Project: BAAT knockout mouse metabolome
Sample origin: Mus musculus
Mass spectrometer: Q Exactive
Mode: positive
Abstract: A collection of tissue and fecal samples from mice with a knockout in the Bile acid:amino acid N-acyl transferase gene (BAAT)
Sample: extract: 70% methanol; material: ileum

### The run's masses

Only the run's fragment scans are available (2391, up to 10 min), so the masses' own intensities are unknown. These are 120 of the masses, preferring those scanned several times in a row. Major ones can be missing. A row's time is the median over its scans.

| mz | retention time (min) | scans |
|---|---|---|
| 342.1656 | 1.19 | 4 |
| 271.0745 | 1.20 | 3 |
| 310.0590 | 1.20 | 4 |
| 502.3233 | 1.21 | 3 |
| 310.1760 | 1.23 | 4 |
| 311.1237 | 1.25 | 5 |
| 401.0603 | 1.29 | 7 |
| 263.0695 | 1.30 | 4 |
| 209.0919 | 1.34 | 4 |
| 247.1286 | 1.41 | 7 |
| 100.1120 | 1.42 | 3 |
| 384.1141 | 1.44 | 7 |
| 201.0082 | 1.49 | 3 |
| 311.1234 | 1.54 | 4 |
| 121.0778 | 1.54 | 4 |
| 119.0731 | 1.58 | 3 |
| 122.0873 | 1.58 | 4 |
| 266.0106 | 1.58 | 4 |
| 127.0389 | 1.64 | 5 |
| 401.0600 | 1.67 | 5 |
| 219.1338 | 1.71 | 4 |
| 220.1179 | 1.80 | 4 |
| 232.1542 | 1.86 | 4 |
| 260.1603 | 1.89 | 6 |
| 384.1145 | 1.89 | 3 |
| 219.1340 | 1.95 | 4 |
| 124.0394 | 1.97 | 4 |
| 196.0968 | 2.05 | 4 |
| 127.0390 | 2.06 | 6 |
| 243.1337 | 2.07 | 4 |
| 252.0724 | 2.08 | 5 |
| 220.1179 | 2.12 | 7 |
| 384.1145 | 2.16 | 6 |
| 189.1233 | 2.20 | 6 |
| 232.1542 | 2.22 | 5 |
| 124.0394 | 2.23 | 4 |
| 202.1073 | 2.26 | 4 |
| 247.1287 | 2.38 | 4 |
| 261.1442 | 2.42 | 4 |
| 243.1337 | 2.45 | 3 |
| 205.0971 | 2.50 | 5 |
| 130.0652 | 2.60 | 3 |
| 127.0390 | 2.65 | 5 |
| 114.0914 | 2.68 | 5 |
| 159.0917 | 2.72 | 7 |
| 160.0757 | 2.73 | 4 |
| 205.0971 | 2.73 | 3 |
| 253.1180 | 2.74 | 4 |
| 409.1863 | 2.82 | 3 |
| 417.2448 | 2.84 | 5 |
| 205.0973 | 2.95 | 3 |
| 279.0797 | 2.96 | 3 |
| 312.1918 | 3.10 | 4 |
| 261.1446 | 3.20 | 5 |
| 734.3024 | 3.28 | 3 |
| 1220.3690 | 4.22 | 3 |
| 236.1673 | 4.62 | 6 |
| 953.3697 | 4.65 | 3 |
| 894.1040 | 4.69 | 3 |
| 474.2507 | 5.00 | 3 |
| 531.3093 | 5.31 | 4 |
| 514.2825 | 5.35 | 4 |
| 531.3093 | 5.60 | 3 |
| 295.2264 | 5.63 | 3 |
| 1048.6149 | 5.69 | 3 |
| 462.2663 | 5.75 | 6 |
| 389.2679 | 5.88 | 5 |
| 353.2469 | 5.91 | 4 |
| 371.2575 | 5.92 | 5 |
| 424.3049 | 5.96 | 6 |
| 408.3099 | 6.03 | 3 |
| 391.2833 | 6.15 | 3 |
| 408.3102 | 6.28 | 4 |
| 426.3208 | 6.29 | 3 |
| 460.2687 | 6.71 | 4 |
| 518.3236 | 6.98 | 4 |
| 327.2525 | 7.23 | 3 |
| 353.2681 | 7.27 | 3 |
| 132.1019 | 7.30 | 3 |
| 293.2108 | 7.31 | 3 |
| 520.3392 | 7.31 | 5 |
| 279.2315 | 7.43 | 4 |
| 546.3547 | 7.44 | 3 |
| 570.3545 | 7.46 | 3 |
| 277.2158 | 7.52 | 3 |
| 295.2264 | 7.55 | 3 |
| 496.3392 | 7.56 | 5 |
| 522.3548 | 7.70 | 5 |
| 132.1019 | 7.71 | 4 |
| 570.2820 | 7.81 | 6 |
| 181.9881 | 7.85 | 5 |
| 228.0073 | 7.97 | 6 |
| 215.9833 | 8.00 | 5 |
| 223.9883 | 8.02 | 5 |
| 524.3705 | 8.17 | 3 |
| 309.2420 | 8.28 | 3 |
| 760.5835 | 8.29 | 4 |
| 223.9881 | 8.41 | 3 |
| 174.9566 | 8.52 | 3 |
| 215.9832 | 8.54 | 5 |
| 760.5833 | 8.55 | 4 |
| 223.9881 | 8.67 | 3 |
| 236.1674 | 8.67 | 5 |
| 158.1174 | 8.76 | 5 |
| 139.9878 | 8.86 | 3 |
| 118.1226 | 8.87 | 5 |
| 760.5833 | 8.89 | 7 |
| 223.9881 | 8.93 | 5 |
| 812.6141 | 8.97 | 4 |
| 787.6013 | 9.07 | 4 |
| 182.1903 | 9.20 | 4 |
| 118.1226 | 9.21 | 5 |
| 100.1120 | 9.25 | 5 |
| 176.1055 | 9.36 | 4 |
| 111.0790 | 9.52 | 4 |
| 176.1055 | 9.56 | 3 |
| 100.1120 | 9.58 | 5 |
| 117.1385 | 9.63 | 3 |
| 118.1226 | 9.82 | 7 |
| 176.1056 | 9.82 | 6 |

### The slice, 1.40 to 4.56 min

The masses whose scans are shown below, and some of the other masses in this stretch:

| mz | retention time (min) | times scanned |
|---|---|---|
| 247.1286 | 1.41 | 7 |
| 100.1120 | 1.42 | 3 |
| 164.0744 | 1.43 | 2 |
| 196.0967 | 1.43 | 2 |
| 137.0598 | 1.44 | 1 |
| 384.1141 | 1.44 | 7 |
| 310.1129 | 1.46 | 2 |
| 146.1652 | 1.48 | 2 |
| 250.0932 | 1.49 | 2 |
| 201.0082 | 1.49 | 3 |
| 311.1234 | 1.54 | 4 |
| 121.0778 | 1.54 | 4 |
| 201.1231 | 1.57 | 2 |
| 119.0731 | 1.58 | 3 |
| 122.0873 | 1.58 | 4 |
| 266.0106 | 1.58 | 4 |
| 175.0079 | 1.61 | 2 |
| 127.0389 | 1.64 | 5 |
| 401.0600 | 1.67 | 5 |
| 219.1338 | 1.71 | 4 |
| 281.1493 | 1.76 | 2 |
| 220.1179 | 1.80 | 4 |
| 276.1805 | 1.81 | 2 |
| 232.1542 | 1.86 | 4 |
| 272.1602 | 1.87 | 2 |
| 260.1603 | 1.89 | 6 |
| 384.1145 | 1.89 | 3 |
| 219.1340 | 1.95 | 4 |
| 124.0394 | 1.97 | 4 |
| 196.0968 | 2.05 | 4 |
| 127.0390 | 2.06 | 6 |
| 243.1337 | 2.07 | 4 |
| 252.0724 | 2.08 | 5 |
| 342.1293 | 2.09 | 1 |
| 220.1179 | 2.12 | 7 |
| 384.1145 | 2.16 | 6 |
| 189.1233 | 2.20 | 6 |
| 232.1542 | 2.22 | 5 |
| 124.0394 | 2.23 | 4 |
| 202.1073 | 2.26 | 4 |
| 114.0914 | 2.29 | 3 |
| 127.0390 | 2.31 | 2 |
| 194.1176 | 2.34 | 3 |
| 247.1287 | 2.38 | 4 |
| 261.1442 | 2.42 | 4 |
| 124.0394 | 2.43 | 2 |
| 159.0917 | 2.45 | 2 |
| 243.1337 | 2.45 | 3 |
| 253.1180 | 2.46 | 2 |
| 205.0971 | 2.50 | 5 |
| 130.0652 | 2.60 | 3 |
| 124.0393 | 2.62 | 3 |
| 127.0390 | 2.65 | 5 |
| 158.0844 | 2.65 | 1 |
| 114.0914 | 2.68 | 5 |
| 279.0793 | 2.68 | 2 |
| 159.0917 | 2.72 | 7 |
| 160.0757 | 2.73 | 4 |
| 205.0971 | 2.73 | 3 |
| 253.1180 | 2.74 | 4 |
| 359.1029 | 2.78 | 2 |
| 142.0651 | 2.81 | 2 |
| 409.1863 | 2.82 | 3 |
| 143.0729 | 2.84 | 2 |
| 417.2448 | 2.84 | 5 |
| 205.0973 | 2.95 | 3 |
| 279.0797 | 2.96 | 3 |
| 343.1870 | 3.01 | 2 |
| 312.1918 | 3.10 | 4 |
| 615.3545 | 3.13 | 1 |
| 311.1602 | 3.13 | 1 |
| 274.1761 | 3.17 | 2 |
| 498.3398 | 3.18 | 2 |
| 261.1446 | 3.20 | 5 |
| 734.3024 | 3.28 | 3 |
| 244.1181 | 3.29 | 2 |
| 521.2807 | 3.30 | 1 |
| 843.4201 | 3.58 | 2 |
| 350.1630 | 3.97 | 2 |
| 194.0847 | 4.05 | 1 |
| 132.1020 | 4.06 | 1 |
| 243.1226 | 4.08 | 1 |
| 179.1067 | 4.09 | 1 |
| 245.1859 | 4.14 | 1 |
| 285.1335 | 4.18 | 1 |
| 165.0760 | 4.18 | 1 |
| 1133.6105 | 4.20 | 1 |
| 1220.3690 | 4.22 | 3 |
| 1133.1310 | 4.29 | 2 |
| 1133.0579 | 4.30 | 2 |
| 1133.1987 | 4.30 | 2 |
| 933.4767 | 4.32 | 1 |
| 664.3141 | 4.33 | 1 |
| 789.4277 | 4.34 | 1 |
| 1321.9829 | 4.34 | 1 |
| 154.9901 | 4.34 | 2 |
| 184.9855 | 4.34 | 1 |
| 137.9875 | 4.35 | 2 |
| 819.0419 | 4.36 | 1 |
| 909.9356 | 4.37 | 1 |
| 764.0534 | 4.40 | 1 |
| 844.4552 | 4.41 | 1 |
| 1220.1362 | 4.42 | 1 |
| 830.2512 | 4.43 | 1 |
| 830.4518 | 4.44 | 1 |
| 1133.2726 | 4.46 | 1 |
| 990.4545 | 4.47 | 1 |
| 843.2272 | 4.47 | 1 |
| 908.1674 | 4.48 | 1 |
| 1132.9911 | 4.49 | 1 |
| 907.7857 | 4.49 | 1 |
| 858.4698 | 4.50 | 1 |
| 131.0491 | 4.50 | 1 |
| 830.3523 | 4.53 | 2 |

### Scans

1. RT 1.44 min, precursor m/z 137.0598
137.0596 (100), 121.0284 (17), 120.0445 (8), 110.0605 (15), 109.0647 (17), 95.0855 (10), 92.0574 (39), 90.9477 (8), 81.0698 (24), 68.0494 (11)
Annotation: The ion is C8H9O2+. May be an in-source fragment.

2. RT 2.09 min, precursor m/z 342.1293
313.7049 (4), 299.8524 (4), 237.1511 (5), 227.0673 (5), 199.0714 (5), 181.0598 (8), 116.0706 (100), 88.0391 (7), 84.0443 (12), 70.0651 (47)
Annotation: C14H20N3O7+; most likely C14H19N3O7 as [M+H]+. No structure assigned. (p = 0.90).
Possible structures (probability): O=C(O)CC(NC(=O)C1CCC(=O)N1)C(=O)N1CCCC1C(=O)O as [M+H]+ (in silico), p=21%; Glu-Asp-Pro, NC(CCC(=O)O)C(=O)NC(CC(=O)O)C(=O)N1CCCC1C(=O)O as [M+H-H2O]+, p=3%; not listed, p=76%
Annotated peaks: 199.0714 C8H11N2O4+; 181.0598 C8H9N2O3+; 116.0706 C5H10NO2+; 88.0391 C3H6NO2+; 84.0443 C4H6NO+; 70.0651 C4H8N+

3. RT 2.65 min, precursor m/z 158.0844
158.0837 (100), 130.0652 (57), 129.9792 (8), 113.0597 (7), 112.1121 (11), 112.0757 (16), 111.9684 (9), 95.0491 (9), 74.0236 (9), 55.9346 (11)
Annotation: Low-mass fragments fit 130.0652 C9H8N+. Commonly read as 130.0652 (indole methylene), though other structures fit.

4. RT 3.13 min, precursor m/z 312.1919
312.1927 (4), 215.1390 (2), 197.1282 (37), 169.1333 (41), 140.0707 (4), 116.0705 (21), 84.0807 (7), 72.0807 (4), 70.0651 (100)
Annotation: [M+H]+ of C15H25N3O4; a weak lead is Pro-Val-Pro, CC(C)C(NC(=O)C1CCCN1)C(=O)N1CCCC1C(=O)O or something close to it. (p = 0.63). Likely class: Carboxylic acids and derivatives.
Annotated peaks: 312.1927 C15H26N3O4+ (precursor); 197.1282 C10H17N2O2+; 169.1333 C9H17N2O+; 140.0707 C7H10NO2+; 116.0705 C5H10NO2+; 84.0807 C5H10N+; 72.0807 C4H10N+; 70.0651 C4H8N+

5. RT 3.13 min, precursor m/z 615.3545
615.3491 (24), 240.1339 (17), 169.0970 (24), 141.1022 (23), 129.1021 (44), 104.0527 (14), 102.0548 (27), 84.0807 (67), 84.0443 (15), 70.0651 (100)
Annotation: Low-mass fragments fit 169.0970 C8H13N2O2+, 141.1022 C7H13N2O+, 129.1021 C6H13N2O+, 102.0548 C4H8NO2+, 84.0807 C5H10N+, 84.0443 C4H6NO+, 70.0651 C4H8N+. Commonly read as 84.0807 (lysine or pipecolate immonium), 70.0651 (proline immonium), though other structures fit.

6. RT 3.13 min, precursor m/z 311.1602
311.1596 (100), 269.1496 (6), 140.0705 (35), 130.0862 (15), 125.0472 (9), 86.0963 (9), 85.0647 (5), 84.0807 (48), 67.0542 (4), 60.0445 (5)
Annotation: C15H23N2O5+; most likely C15H22N2O5 as [M+H]+. No structure assigned. (p = 0.88). Likely class: Carboxylic acids and derivatives.
Annotated peaks: 311.1596 C15H23N2O5+ (precursor); 269.1496 C13H21N2O4+ (loss of C2H2O); 140.0705 C7H10NO2+; 130.0862 C6H12NO2+; 125.0472 C6H7NO2+•; 86.0963 C5H12N+; 85.0647 C5H9O+; 84.0807 C5H10N+; 67.0542 C5H7+; 60.0445 C2H6NO+

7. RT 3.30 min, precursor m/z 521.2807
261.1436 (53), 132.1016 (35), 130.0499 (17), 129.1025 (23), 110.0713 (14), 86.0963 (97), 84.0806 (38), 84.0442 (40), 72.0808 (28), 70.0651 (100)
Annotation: C22H41N4O10+; most likely C11H20N2O5 as [2M+H]+. No structure assigned. (p = 0.84). Likely class: Carboxylic acids and derivatives. This ion alone may not settle the call.
Annotated peaks: 261.1436 C11H21N2O5+; 132.1016 C6H14NO2+; 130.0499 C5H8NO3+; 129.1025 C6H13N2O+; 110.0713 C5H8N3+; 86.0963 C5H12N+; 84.0806 C5H10N+; 84.0442 C4H6NO+; 72.0808 C4H10N+; 70.0651 C4H8N+

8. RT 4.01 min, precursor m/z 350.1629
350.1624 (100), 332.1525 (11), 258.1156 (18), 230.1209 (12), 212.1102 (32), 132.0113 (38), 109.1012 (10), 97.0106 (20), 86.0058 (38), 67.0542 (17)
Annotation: C15H28NO6S+; most likely C15H27NO6S as [M+H]+. No structure assigned. (p = 0.90).
Possible structures for C15H27NO6S [M+H]+ (probability): O=C(CCCCCCCC1NC(C(=O)O)CS1)OCC(O)CO (in silico), p=22%; not listed, p=78%
Annotated peaks: 350.1624 C15H28NO6S+ (precursor); 332.1525 C15H26NO5S+ (loss of H2O); 258.1156 C12H20NO3S+ (loss of C3H8O3); 230.1209 C11H20NO2S+; 212.1102 C11H18NOS+; 132.0113 C4H6NO2S+; 109.1012 C8H13+; 97.0106 C5H5S+; 86.0058 C3H4NS+; 67.0542 C5H7+

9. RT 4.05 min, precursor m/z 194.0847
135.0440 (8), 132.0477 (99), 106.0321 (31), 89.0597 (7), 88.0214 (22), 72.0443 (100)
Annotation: C7H16NO3S+; most likely C7H15NO3S as [M+H]+. No structure assigned. (p = 0.94).
Possible structures for C7H15NO3S [M+H]+ (probability): CN(C)C(=S)OCCOCCO (in silico), p=10%; CC(OCCO)SC(=O)N(C)C (in silico), p=3%; not listed, p=87%
Annotated peaks: 132.0477 C5H10NOS+ (loss of C2H6O2); 106.0321 C3H8NOS+ (loss of C4H8O2); 89.0597 C4H9O2+; 88.0214 C3H6NS+; 72.0443 C3H6NO+

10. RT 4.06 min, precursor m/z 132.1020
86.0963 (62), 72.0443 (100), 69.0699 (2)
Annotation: C6H14NO2+; most likely C6H13NO2 as [M+H]+. No structure assigned. (p = 0.94).
Annotated peaks: 86.0963 C5H12N+ (loss of CH2O2); 72.0443 C3H6NO+ (loss of C3H8O)

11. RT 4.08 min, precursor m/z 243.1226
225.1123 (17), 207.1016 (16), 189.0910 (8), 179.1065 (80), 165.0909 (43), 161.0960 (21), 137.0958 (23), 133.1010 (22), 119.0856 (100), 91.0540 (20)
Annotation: C12H19O5+; most likely C12H18O5 as [M+H]+. No structure assigned. (p = 0.88).
Annotated peaks: 225.1123 C12H17O4+ (loss of H2O); 207.1016 C12H15O3+ (loss of 2 H2O); 189.0910 C12H13O2+ (loss of 3 H2O); 179.1065 C11H15O2+ (loss of CH2O2 + H2O); 165.0909 C10H13O2+ (loss of C2H6O3); 161.0960 C11H13O+; 137.0958 C9H13O+; 133.1010 C10H13+; 119.0856 C9H11+; 91.0540 C7H7+

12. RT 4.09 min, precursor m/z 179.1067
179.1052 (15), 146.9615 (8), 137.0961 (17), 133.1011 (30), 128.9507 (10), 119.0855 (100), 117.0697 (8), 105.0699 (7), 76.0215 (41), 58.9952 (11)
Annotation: C11H15O2+; most likely C11H14O2 as [M+H]+. No structure assigned. (p = 0.93).
Annotated peaks: 179.1052 C11H15O2+ (precursor); 137.0961 C9H13O+ (loss of C2H2O); 133.1011 C10H13+ (loss of CH2O2); 119.0855 C9H11+ (loss of C2H4O2); 117.0697 C9H9+ (loss of C2H6O2); 105.0699 C8H9+ (loss of C3H6O2)

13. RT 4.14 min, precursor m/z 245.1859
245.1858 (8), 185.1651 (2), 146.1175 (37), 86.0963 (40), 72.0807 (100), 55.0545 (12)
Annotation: C12H25N2O3+; most likely C12H24N2O3 as [M+H]+. No structure assigned. (p = 1.00). Likely class: Carboxylic acids and derivatives.
Annotated peaks: 245.1858 C12H25N2O3+ (precursor); 146.1175 C7H16NO2+ (loss of C5H9NO); 86.0963 C5H12N+; 72.0807 C4H10N+; 55.0545 C4H7+

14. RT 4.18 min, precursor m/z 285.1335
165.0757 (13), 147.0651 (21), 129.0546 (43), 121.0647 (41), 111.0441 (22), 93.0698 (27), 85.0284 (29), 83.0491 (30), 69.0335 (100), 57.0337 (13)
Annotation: C14H21O6+; most likely C14H20O6 as [M+H]+. No structure assigned. (p = 0.99).
Possible structures for C14H20O6 [M+H]+ (probability): Cc1ccc(C2OCC(O)C(C(O)C(O)CO)O2)cc1, p=11%; Cc1ccc(C2OC(CO)C(O)C(C(O)CO)O2)cc1, p=9%; OCC(O)C1OCc2ccccc2COC1C(O)CO, p=6%; not listed, p=74%
Annotated peaks: 165.0757 C6H13O5+; 147.0651 C6H11O4+; 129.0546 C6H9O3+; 121.0647 C8H9O+; 111.0441 C6H7O2+; 93.0698 C7H9+; 85.0284 C4H5O2+; 83.0491 C5H7O+; 69.0335 C4H5O+; 57.0337 C3H5O+

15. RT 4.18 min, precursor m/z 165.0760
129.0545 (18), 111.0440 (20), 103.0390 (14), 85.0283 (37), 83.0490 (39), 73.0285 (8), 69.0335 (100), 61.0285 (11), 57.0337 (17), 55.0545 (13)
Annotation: The ion is C6H13O5+. (p = 1.00). Likely class: Organooxygen compounds.
Annotated peaks: 129.0545 C6H9O3+ (loss of 2 H2O); 111.0440 C6H7O2+ (loss of 3 H2O); 103.0390 C4H7O3+ (loss of C2H6O2); 85.0283 C4H5O2+; 83.0490 C5H7O+; 73.0285 C3H5O2+ (loss of C3H8O3); 69.0335 C4H5O+; 61.0285 C2H5O2+; 57.0337 C3H5O+; 55.0545 C4H7+

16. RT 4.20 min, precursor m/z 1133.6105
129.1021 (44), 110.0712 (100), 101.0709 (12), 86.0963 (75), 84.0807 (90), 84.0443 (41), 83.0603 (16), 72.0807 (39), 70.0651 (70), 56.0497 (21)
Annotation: Low-mass fragments fit 129.1021 C6H13N2O+, 110.0712 C5H8N3+, 101.0709 C4H9N2O+, 86.0963 C5H12N+, 84.0807 C5H10N+, 84.0443 C4H6NO+, 83.0603 C4H7N2+, 72.0807 C4H10N+, 70.0651 C4H8N+, 56.0497 C3H6N+. Commonly read as 110.0712 (histidine immonium), 86.0963 (leucine or isoleucine immonium), 84.0807 (lysine or pipecolate immonium), though other structures fit.

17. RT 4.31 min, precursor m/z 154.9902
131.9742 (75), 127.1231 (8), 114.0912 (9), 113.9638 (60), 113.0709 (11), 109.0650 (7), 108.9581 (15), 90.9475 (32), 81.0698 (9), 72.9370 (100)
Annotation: Reads as inorganic or metal-containing ion. (p = 0.80)

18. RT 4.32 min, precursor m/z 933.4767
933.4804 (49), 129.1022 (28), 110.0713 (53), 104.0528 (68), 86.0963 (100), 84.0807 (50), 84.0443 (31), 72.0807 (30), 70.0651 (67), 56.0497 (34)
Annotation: Low-mass fragments fit 129.1022 C6H13N2O+, 110.0713 C5H8N3+, 86.0963 C5H12N+, 84.0807 C5H10N+, 84.0443 C4H6NO+, 72.0807 C4H10N+, 70.0651 C4H8N+, 56.0497 C3H6N+. Commonly read as 110.0713 (histidine immonium), 86.0963 (leucine or isoleucine immonium), 84.0807 (lysine or pipecolate immonium), though other structures fit.

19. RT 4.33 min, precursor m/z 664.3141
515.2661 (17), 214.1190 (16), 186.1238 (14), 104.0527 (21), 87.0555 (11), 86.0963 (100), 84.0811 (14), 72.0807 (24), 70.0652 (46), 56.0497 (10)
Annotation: C27H50N7O8S2+; most likely C27H49N7O8S2 as [M+H]+. No structure assigned. (p = 0.88). Likely class: Carboxylic acids and derivatives.
Possible structures for C27H49N7O8S2 [M+H]+ (probability): CCC(C)C(NC(=O)CNC(=O)C(N)CCSC)C(=O)NC(CC(N)=O)C(=O)NC(C(=O)NC(CCSC)C(=O)O)C(C)C (in silico), p=12%; not listed, p=88%
Annotated peaks: 214.1190 C9H16N3O3+; 186.1238 C8H16N3O2+; 104.0527 C4H10NS+; 87.0555 C3H7N2O+; 86.0963 C5H12N+; 84.0811 C5H10N+; 72.0807 C4H10N+; 70.0652 C4H8N+; 56.0497 C3H6N+

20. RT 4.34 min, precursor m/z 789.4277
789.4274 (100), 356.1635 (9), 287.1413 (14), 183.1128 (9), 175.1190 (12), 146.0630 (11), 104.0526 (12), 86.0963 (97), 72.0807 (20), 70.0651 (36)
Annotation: Tentative composition C33H61N10O10S+. (p = 0.71).
Annotated peaks: 789.4274 C33H61N10O10S+ (precursor); 175.1190 C6H15N4O2+; 146.0630 C6H12NOS+; 104.0526 C4H10NS+; 86.0963 C5H12N+; 72.0807 C4H10N+; 70.0651 C4H8N+

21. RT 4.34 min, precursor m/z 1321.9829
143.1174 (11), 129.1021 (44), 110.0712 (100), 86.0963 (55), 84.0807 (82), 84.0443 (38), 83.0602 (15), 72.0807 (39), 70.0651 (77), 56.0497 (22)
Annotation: Low-mass fragments fit 129.1021 C6H13N2O+, 110.0712 C5H8N3+, 86.0963 C5H12N+, 84.0807 C5H10N+, 84.0443 C4H6NO+, 83.0602 C4H7N2+, 72.0807 C4H10N+, 70.0651 C4H8N+, 56.0497 C3H6N+. Commonly read as 110.0712 (histidine immonium), 86.0963 (leucine or isoleucine immonium), 84.0807 (lysine or pipecolate immonium), though other structures fit.

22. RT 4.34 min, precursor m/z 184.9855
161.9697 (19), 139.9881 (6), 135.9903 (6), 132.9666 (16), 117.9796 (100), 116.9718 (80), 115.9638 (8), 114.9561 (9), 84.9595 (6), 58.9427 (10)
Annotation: Reads as inorganic or metal-containing ion. (p = 0.80)

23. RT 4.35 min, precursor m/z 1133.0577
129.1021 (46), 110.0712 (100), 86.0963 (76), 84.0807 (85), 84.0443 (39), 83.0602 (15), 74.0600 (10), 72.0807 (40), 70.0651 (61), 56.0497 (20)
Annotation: Low-mass fragments fit 129.1021 C6H13N2O+, 110.0712 C5H8N3+, 86.0963 C5H12N+, 84.0807 C5H10N+, 84.0443 C4H6NO+, 83.0602 C4H7N2+, 74.0600 C3H8NO+, 72.0807 C4H10N+, 70.0651 C4H8N+, 56.0497 C3H6N+. Commonly read as 110.0712 (histidine immonium), 86.0963 (leucine or isoleucine immonium), 84.0807 (lysine or pipecolate immonium), though other structures fit.

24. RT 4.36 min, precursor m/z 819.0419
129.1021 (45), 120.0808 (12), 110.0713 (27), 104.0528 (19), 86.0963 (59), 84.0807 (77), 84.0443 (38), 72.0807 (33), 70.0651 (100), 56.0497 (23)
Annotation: Low-mass fragments fit 129.1021 C6H13N2O+, 120.0808 C8H10N+, 110.0713 C5H8N3+, 86.0963 C5H12N+, 84.0807 C5H10N+, 84.0443 C4H6NO+, 72.0807 C4H10N+, 70.0651 C4H8N+, 56.0497 C3H6N+. Commonly read as 110.0713 (histidine immonium), 86.0963 (leucine or isoleucine immonium), 84.0807 (lysine or pipecolate immonium), though other structures fit.

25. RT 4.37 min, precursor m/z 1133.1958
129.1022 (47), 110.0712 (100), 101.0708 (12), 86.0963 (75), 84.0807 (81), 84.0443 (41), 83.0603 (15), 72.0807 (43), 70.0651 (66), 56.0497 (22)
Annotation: Low-mass fragments fit 129.1022 C6H13N2O+, 110.0712 C5H8N3+, 101.0708 C4H9N2O+, 86.0963 C5H12N+, 84.0807 C5H10N+, 84.0443 C4H6NO+, 83.0603 C4H7N2+, 72.0807 C4H10N+, 70.0651 C4H8N+, 56.0497 C3H6N+. Commonly read as 110.0712 (histidine immonium), 86.0963 (leucine or isoleucine immonium), 84.0807 (lysine or pipecolate immonium), though other structures fit.

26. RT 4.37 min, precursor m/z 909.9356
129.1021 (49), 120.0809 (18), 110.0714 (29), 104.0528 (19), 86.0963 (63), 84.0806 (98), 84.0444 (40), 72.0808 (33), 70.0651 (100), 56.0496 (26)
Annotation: Low-mass fragments fit 129.1021 C6H13N2O+, 120.0809 C8H10N+, 110.0714 C5H8N3+, 86.0963 C5H12N+, 84.0806 C5H10N+, 84.0444 C4H6NO+, 72.0808 C4H10N+, 70.0651 C4H8N+, 56.0496 C3H6N+. Commonly read as 120.0809 (phenylalanine immonium), 110.0714 (histidine immonium), 86.0963 (leucine or isoleucine immonium), though other structures fit.

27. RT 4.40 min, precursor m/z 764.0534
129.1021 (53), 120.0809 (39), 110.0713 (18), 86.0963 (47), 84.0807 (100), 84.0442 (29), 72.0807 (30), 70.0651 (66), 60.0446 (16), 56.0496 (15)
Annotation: Low-mass fragments fit 129.1021 C6H13N2O+, 120.0809 C8H10N+, 110.0713 C5H8N3+, 86.0963 C5H12N+, 84.0807 C5H10N+, 84.0442 C4H6NO+, 72.0807 C4H10N+, 70.0651 C4H8N+, 60.0446 C2H6NO+, 56.0496 C3H6N+. Commonly read as 120.0809 (phenylalanine immonium), 110.0713 (histidine immonium), 86.0963 (leucine or isoleucine immonium), though other structures fit.

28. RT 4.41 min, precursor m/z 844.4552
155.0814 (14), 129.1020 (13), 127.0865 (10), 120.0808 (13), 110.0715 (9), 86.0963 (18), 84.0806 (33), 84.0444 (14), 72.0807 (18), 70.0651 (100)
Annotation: Low-mass fragments fit 155.0814 C7H11N2O2+, 129.1020 C6H13N2O+, 127.0865 C6H11N2O+, 120.0808 C8H10N+, 110.0715 C5H8N3+, 86.0963 C5H12N+, 84.0806 C5H10N+, 84.0444 C4H6NO+, 72.0807 C4H10N+, 70.0651 C4H8N+. Commonly read as 86.0963 (leucine or isoleucine immonium), 84.0806 (lysine or pipecolate immonium), 70.0651 (proline immonium), though other structures fit.

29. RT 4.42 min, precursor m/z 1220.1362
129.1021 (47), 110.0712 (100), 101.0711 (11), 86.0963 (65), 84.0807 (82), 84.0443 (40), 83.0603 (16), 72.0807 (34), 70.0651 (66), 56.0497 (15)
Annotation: Low-mass fragments fit 129.1021 C6H13N2O+, 110.0712 C5H8N3+, 101.0711 C4H9N2O+, 86.0963 C5H12N+, 84.0807 C5H10N+, 84.0443 C4H6NO+, 83.0603 C4H7N2+, 72.0807 C4H10N+, 70.0651 C4H8N+, 56.0497 C3H6N+. Commonly read as 110.0712 (histidine immonium), 86.0963 (leucine or isoleucine immonium), 84.0807 (lysine or pipecolate immonium), though other structures fit.

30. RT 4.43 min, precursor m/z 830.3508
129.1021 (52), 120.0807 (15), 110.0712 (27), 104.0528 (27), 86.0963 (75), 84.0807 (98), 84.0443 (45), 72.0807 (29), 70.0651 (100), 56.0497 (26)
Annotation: Low-mass fragments fit 129.1021 C6H13N2O+, 120.0807 C8H10N+, 110.0712 C5H8N3+, 86.0963 C5H12N+, 84.0807 C5H10N+, 84.0443 C4H6NO+, 72.0807 C4H10N+, 70.0651 C4H8N+, 56.0497 C3H6N+. Commonly read as 110.0712 (histidine immonium), 86.0963 (leucine or isoleucine immonium), 84.0807 (lysine or pipecolate immonium), though other structures fit.

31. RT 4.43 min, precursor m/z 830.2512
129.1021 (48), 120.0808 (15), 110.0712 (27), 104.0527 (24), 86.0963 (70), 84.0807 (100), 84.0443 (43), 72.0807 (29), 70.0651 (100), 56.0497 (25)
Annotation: Tentative composition C32H48NO24+. A better scan would help confirm this. (p = 0.67)

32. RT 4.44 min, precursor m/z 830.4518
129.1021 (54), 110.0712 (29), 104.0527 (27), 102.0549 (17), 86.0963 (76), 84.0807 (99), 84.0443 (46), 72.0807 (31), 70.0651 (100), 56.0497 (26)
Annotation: Low-mass fragments fit 129.1021 C6H13N2O+, 110.0712 C5H8N3+, 102.0549 C4H8NO2+, 86.0963 C5H12N+, 84.0807 C5H10N+, 84.0443 C4H6NO+, 72.0807 C4H10N+, 70.0651 C4H8N+, 56.0497 C3H6N+. Commonly read as 110.0712 (histidine immonium), 86.0963 (leucine or isoleucine immonium), 84.0807 (lysine or pipecolate immonium), though other structures fit.

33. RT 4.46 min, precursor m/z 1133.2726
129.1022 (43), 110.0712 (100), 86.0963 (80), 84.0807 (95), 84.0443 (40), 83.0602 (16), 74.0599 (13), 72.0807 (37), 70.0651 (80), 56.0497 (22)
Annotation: Low-mass fragments fit 129.1022 C6H13N2O+, 110.0712 C5H8N3+, 86.0963 C5H12N+, 84.0807 C5H10N+, 84.0443 C4H6NO+, 83.0602 C4H7N2+, 74.0599 C3H8NO+, 72.0807 C4H10N+, 70.0651 C4H8N+, 56.0497 C3H6N+. Commonly read as 110.0712 (histidine immonium), 86.0963 (leucine or isoleucine immonium), 84.0807 (lysine or pipecolate immonium), though other structures fit.

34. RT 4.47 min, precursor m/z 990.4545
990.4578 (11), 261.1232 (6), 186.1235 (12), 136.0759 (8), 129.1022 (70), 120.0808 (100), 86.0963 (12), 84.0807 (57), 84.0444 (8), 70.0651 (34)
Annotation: Low-mass fragments fit 136.0759 C8H10NO+, 129.1022 C6H13N2O+, 120.0808 C8H10N+, 86.0963 C5H12N+, 84.0807 C5H10N+, 84.0444 C4H6NO+, 70.0651 C4H8N+. Commonly read as 120.0808 (phenylalanine immonium), 84.0807 (lysine or pipecolate immonium), 70.0651 (proline immonium), though other structures fit.

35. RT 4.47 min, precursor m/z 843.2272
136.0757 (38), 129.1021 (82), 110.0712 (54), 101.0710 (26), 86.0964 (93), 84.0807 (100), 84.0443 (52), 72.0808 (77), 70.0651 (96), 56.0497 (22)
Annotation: Low-mass fragments fit 136.0757 C8H10NO+, 129.1021 C6H13N2O+, 110.0712 C5H8N3+, 101.0710 C4H9N2O+, 86.0964 C5H12N+, 84.0807 C5H10N+, 84.0443 C4H6NO+, 72.0808 C4H10N+, 70.0651 C4H8N+, 56.0497 C3H6N+. Commonly read as 136.0757 (tyrosine immonium), 110.0712 (histidine immonium), 86.0964 (leucine or isoleucine immonium), though other structures fit.

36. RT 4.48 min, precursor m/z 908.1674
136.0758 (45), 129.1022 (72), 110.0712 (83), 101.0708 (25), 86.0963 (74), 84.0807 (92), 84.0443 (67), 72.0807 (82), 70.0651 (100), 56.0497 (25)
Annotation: Low-mass fragments fit 136.0758 C8H10NO+, 129.1022 C6H13N2O+, 110.0712 C5H8N3+, 101.0708 C4H9N2O+, 86.0963 C5H12N+, 84.0807 C5H10N+, 84.0443 C4H6NO+, 72.0807 C4H10N+, 70.0651 C4H8N+, 56.0497 C3H6N+. Commonly read as 136.0758 (tyrosine immonium), 110.0712 (histidine immonium), 86.0963 (leucine or isoleucine immonium), though other structures fit.

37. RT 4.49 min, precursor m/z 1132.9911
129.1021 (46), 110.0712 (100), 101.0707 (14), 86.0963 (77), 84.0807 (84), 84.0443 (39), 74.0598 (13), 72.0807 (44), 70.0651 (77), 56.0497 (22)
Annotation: Low-mass fragments fit 129.1021 C6H13N2O+, 110.0712 C5H8N3+, 101.0707 C4H9N2O+, 86.0963 C5H12N+, 84.0807 C5H10N+, 84.0443 C4H6NO+, 74.0598 C3H8NO+, 72.0807 C4H10N+, 70.0651 C4H8N+, 56.0497 C3H6N+. Commonly read as 110.0712 (histidine immonium), 86.0963 (leucine or isoleucine immonium), 84.0807 (lysine or pipecolate immonium), though other structures fit.

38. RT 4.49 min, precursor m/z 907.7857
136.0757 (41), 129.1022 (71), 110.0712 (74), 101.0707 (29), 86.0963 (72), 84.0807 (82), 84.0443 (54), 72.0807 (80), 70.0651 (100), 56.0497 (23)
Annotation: Low-mass fragments fit 136.0757 C8H10NO+, 129.1022 C6H13N2O+, 110.0712 C5H8N3+, 101.0707 C4H9N2O+, 86.0963 C5H12N+, 84.0807 C5H10N+, 84.0443 C4H6NO+, 72.0807 C4H10N+, 70.0651 C4H8N+, 56.0497 C3H6N+. Commonly read as 136.0757 (tyrosine immonium), 110.0712 (histidine immonium), 86.0963 (leucine or isoleucine immonium), though other structures fit.

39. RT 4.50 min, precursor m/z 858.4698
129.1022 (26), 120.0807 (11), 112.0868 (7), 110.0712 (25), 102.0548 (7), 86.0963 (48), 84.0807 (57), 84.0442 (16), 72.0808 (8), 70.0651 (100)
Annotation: Low-mass fragments fit 129.1022 C6H13N2O+, 120.0807 C8H10N+, 112.0868 C5H10N3+, 110.0712 C5H8N3+, 102.0548 C4H8NO2+, 86.0963 C5H12N+, 84.0807 C5H10N+, 84.0442 C4H6NO+, 72.0808 C4H10N+, 70.0651 C4H8N+. Commonly read as 110.0712 (histidine immonium), 86.0963 (leucine or isoleucine immonium), 84.0807 (lysine or pipecolate immonium), though other structures fit.

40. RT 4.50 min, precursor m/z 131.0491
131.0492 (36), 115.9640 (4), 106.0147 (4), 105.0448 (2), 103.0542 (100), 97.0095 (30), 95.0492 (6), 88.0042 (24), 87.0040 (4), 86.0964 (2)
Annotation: Tentatively Cinnamic acid, O=C(O)C=Cc1ccccc1 (C9H8O2, [M+H-H2O]+). (p = 0.68).
Possible structures for C9H8O2 [M+H-H2O]+ (probability): Cinnamic acid, O=C(O)C=Cc1ccccc1, p=68%; not listed, p=32%
Annotated peaks: 131.0492 C9H7O+ (precursor); 103.0542 C8H7+ (loss of CO)

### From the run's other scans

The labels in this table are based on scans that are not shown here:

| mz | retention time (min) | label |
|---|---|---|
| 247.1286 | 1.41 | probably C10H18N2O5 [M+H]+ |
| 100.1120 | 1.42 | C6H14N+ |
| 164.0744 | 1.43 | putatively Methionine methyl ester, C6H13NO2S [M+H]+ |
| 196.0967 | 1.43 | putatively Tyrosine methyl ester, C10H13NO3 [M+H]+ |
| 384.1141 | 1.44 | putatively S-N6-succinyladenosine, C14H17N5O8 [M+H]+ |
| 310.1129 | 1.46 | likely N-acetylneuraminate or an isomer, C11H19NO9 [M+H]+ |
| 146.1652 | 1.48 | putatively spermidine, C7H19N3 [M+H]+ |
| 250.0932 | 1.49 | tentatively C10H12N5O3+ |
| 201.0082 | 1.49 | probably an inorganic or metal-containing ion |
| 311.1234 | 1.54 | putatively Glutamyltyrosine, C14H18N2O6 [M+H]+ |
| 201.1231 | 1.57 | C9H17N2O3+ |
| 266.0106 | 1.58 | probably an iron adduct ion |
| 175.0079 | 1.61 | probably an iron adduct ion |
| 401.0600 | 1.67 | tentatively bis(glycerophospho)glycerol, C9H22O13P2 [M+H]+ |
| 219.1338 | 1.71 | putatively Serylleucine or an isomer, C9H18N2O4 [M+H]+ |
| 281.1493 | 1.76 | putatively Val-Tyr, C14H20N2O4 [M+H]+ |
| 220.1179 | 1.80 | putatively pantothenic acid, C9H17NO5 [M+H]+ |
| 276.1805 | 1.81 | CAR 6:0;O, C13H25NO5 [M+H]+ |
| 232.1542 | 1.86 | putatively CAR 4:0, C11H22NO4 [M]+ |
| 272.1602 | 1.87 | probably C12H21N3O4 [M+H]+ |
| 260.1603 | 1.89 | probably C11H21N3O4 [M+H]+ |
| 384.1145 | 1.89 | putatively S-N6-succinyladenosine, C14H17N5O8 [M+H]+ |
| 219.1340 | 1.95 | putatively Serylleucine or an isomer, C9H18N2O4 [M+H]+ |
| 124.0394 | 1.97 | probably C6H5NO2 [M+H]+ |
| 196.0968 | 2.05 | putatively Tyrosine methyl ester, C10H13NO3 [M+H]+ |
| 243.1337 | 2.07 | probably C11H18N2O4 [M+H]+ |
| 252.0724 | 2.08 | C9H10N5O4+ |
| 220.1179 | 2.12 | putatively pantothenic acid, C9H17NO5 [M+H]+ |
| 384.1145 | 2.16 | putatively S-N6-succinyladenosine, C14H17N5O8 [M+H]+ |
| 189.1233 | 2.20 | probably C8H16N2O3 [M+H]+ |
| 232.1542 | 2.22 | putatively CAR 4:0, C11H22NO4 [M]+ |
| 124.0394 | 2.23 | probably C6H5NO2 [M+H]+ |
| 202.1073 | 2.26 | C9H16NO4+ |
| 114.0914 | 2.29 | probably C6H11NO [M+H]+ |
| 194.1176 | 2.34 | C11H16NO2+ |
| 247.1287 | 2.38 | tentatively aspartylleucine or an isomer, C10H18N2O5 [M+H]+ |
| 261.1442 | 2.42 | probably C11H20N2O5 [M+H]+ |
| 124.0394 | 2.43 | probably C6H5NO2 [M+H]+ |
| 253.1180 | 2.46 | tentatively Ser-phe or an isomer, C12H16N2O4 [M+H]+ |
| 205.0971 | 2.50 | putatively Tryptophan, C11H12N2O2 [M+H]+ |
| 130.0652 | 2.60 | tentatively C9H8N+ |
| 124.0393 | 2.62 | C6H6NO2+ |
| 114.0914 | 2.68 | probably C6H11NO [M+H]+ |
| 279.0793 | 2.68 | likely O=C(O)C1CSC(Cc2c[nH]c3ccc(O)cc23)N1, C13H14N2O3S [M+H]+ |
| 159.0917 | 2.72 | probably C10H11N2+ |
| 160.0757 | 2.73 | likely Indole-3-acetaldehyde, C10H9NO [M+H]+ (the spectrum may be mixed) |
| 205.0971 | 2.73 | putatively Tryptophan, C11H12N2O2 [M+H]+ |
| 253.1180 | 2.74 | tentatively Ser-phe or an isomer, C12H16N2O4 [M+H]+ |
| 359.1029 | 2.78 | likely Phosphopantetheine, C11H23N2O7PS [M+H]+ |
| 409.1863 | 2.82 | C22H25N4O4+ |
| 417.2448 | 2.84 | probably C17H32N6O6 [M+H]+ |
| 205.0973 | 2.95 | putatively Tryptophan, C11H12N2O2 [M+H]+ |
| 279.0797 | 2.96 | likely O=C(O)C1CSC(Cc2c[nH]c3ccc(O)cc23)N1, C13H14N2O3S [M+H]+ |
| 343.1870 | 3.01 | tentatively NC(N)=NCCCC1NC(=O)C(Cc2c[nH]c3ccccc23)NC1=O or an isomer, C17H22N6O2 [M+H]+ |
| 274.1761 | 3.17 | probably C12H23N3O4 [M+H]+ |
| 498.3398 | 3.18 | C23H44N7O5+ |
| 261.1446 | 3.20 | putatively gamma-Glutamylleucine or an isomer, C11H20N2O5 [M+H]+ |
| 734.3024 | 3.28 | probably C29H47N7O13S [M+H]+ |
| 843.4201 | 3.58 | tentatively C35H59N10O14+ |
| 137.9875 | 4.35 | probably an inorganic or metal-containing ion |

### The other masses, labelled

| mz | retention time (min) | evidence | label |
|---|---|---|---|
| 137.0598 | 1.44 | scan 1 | probably C8H9O2+ |
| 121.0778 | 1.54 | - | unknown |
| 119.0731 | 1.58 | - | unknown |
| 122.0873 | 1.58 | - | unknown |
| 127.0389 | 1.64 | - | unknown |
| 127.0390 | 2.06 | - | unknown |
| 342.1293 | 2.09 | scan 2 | probably C14H19N3O7 [M+H]+ |
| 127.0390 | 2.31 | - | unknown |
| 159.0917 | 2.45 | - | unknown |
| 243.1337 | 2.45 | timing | probably [M+H-H2O]+ of the molecule that gives 261.1442 (C11H20N2O5) |
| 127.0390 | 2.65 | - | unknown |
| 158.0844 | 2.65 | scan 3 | unknown |
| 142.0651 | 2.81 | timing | probably [M+H-H2O]+ of the molecule that gives 160.0757 (likely Indole-3-acetaldehyde) |
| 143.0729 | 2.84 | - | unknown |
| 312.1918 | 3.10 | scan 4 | tentatively Pro-Val-Pro or an isomer, C15H25N3O4 [M+H]+ |
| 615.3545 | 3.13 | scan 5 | unknown |
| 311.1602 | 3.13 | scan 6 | probably C15H22N2O5 [M+H]+ |
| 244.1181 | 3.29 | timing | probably [M+H-NH3]+ of the molecule that gives 521.2807 (C11H20N2O5) |
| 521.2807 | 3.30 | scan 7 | probably C11H20N2O5 [2M+H]+ |
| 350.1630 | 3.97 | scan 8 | probably C15H27NO6S [M+H]+ |
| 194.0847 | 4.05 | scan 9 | probably C7H15NO3S [M+H]+ |
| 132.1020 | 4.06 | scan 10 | probably C6H13NO2 [M+H]+ |
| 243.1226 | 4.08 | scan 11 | probably C12H18O5 [M+H]+ |
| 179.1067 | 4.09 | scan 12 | probably C11H14O2 [M+H]+ |
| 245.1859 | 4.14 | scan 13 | probably C12H24N2O3 [M+H]+ |
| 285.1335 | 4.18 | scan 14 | probably C14H20O6 [M+H]+ |
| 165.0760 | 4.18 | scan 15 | C6H13O5+ |
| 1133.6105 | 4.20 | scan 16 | unknown |
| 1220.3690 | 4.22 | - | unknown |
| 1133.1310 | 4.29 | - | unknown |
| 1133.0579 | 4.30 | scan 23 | unknown |
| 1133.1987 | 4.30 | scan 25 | unknown |
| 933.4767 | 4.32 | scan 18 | unknown |
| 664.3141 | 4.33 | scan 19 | probably C27H49N7O8S2 [M+H]+ |
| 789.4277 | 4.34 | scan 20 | tentatively C33H61N10O10S+ |
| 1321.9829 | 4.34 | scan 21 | unknown |
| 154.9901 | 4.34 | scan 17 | probably an inorganic or metal-containing ion |
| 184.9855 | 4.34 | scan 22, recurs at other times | probably an inorganic or metal-containing ion (perhaps background, or a peak's tail) |
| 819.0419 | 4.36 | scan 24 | unknown |
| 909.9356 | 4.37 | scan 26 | unknown |
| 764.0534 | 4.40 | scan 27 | unknown |
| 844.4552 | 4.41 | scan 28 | unknown |
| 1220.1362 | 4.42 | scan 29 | unknown |
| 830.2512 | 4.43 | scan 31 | tentatively C32H48NO24+ |
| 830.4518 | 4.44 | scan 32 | unknown |
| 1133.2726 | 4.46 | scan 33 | unknown |
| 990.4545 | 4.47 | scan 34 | unknown |
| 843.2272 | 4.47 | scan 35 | unknown |
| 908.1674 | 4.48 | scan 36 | unknown |
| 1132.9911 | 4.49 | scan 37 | unknown |
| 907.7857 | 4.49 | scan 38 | unknown |
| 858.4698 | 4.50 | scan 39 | unknown |
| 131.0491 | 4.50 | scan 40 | tentatively Cinnamic acid, C9H8O2 [M+H-H2O]+ |
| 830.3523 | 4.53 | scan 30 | unknown |

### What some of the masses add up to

- At 2.42 min, 2 masses probably come from one molecule, C11H20N2O5: 261.1442 [M+H]+ and 243.1337 [M+H-H2O]+.
- At 2.73 min, 2 masses probably come from one molecule, likely Indole-3-acetaldehyde (C10H9NO): 160.0757 [M+H]+ and 142.0651 [M+H-H2O]+.
- At 3.30 min, 2 masses probably come from one molecule, C11H20N2O5: 521.2807 [2M+H]+ and 244.1181 [M+H-NH3]+.